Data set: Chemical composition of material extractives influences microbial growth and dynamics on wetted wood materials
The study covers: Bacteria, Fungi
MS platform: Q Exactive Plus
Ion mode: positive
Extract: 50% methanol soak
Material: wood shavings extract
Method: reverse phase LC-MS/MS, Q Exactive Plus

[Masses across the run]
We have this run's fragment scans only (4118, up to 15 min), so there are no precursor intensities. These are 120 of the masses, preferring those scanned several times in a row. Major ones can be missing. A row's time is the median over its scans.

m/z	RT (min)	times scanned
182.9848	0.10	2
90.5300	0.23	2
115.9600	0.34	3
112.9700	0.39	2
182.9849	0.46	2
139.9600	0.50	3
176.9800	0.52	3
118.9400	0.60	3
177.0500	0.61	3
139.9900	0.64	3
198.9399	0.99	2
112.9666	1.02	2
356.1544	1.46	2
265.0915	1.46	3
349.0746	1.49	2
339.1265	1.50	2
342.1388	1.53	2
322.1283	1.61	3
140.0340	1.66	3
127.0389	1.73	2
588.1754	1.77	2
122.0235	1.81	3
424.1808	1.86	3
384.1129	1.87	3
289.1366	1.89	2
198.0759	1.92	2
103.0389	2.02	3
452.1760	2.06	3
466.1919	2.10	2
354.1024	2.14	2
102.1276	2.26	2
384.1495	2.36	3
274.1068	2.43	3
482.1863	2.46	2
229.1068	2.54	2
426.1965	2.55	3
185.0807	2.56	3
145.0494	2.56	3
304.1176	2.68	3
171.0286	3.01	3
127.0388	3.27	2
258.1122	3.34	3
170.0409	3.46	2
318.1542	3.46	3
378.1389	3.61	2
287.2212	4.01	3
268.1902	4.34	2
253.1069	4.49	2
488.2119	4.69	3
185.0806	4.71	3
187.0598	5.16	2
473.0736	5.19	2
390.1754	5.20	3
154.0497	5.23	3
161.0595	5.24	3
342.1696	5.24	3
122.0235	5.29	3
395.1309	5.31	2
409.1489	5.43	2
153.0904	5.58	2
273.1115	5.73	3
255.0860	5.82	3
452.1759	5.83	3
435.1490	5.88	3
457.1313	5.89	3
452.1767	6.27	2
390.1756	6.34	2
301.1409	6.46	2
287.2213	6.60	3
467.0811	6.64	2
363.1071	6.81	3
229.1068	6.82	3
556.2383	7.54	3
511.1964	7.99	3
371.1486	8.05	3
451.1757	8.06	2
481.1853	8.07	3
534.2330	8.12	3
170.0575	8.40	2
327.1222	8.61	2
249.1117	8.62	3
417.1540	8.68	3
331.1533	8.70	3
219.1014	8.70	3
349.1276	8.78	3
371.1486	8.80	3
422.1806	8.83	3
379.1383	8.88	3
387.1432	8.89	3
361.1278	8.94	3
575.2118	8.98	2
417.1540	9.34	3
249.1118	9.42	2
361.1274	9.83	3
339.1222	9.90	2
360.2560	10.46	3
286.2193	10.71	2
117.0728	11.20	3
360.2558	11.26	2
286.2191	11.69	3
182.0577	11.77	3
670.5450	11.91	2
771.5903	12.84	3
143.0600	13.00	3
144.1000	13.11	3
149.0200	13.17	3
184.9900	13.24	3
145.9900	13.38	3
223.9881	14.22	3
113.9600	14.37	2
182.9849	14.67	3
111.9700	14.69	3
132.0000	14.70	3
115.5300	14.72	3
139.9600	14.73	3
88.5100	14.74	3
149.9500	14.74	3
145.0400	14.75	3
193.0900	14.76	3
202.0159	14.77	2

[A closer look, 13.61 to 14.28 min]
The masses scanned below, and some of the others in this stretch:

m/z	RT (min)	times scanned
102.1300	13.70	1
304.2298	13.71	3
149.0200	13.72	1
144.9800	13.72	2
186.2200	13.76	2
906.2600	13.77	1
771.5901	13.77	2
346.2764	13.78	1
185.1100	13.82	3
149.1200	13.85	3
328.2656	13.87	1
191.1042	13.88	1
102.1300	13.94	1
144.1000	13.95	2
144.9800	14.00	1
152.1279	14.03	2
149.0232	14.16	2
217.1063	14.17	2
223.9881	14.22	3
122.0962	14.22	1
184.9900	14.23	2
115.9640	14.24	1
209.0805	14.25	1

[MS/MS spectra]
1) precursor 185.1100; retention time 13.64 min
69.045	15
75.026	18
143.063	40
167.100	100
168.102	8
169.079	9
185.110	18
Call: Losses from the precursor: H2O to 167.100, C3H6 to 143.063. By mass alone: 69.045 C3H5N2+.

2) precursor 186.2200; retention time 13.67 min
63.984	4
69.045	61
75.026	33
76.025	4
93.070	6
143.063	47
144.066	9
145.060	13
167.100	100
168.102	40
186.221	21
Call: No annotation.

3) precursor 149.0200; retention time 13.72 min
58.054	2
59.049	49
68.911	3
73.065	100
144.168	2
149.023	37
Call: No confident match or formula.

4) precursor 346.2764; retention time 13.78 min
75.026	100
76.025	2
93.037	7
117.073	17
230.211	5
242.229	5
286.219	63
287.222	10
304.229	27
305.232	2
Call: Losses from the precursor: C3H6 to 304.229. Ranked ion formulas (unconfirmed): C19H40NO2S+, score 0.11.

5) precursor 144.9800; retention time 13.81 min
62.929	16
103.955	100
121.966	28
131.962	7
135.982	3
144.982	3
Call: Likely inorganic or metal-containing ion. Estimated probability 0.80.

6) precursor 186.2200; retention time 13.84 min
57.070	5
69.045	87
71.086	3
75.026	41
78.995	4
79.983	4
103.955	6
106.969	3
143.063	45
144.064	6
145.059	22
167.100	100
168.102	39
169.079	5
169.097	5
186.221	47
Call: Not annotated.

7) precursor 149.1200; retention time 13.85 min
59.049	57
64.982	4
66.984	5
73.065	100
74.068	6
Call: No confident match or formula.

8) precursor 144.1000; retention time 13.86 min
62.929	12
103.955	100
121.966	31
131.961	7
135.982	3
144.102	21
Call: Likely inorganic or metal-containing ion. Estimated probability 0.80.

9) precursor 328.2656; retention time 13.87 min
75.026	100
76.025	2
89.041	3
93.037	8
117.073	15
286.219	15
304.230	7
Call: Losses from the precursor: C3H6 to 286.219. Ranked ion formulas (unconfirmed): C19H38NOS+, score 0.69. Top candidate: [M+H]+ of C19H37NOS. Under C19H38NOS+: peaks explained: 286.219 C16H32NOS+, 117.073 C6H13S+, 93.037 C3H9OS+, 75.026 C3H7S+.

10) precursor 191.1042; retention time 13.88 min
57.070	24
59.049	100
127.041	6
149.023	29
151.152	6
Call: Ion formula probably C10H16NaO2+. Estimated probability 0.52.
Structure candidates for C10H16O2 [M+Na]+, most likely first: methyl 4-methylbicyclo[2.2.1]heptane-2-carboxylate, COC(=O)C1CC2(C)CCC1C2: 15%; other: 85%
Peak formulas, by exact mass: 59.049 C3H7O+; 57.070 C4H9+

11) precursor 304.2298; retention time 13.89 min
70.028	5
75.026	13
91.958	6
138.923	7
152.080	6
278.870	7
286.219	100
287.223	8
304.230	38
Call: Losses from the precursor: H2O to 286.219. By mass alone: 70.028 C3H4NO+. Ranked ion formulas (unconfirmed): C16H34NO2S+, score 0.29.

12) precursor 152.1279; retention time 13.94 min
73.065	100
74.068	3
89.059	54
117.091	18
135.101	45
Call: [M+NH4]+ of C6H14O3, probably 2-(2-Ethoxyethoxy)ethanol, CCOCCOCCO. Estimated probability 0.81.
Structure candidates for C6H14O3 [M+NH4]+, most likely first: 2-(2-Ethoxyethoxy)ethanol, CCOCCOCCO: 81%; other: 19%
Peak formulas, by exact mass: 135.101 C6H15O3+ (NH3 lost); 117.091 C6H13O2+ (H2O + NH3 lost); 89.059 C4H9O2+; 73.065 C4H9O+

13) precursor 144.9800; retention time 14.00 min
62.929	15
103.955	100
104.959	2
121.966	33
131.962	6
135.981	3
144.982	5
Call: Likely inorganic or metal-containing ion. Estimated probability 0.80.

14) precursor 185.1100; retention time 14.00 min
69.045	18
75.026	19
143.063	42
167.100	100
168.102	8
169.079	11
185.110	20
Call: Losses from the precursor: H2O to 167.100, C3H6 to 143.063. By mass alone: 69.045 C3H5N2+.

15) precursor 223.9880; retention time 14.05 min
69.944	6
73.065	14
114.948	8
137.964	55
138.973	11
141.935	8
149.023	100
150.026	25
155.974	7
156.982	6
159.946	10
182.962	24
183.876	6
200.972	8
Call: Likely inorganic or metal-containing ion. Estimated probability 0.80.

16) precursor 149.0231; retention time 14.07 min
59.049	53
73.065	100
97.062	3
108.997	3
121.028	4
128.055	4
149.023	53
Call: The ion is C8H5O3+. A better scan would help confirm this. Some main peaks are unassigned, so the spectrum may be mixed.

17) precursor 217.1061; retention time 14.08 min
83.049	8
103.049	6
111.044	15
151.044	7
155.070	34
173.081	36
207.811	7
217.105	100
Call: By mass alone: 173.081 C8H13O4+, 155.070 C8H11O3+, 111.044 C6H7O2+, 83.049 C5H7O+. Ranked ion formulas (unconfirmed): C10H17O5+, score 0.20.

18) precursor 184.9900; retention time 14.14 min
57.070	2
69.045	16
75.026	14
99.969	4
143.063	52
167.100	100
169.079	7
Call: Likely inorganic or metal-containing ion. A better scan would help confirm this. Estimated probability 0.78.

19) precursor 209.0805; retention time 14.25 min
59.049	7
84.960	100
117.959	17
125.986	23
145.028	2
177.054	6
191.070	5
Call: Ion formula probably C11H13O4+. Some main peaks are unassigned, so the spectrum may be mixed.

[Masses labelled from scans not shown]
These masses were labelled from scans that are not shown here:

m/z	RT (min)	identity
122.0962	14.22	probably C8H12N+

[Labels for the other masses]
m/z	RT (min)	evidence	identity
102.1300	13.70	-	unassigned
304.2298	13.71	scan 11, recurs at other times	unassigned (perhaps background, or a peak's tail)
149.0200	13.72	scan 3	unassigned
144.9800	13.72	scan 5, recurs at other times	probably an inorganic or metal-containing ion (perhaps background, or a peak's tail)
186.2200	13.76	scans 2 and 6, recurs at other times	unassigned (perhaps background, or a peak's tail)
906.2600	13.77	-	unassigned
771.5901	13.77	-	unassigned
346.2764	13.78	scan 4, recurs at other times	unassigned (perhaps background, or a peak's tail)
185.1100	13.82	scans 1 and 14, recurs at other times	unassigned (perhaps background, or a peak's tail)
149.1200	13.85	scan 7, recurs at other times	unassigned (perhaps background, or a peak's tail)
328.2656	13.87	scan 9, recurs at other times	unassigned (perhaps background, or a peak's tail)
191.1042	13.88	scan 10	tentatively C10H16NaO2+
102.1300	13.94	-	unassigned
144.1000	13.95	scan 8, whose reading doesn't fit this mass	unassigned
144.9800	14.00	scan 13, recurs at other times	probably an inorganic or metal-containing ion (perhaps background, or a peak's tail)
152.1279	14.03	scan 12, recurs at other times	likely 2-(2-Ethoxyethoxy)ethanol, C6H14O3 [M+NH4]+, usually a lab contaminant (perhaps background, or a peak's tail)
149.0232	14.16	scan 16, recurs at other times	probably C8H5O3+ (the spectrum may be mixed) (perhaps background, or a peak's tail)
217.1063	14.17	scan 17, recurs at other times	unassigned (perhaps background, or a peak's tail)
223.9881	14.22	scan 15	probably an inorganic or metal-containing ion
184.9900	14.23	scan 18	probably an inorganic or metal-containing ion
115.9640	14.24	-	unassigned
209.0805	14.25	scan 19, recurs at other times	tentatively C11H13O4+ (the spectrum may be mixed) (perhaps background, or a peak's tail)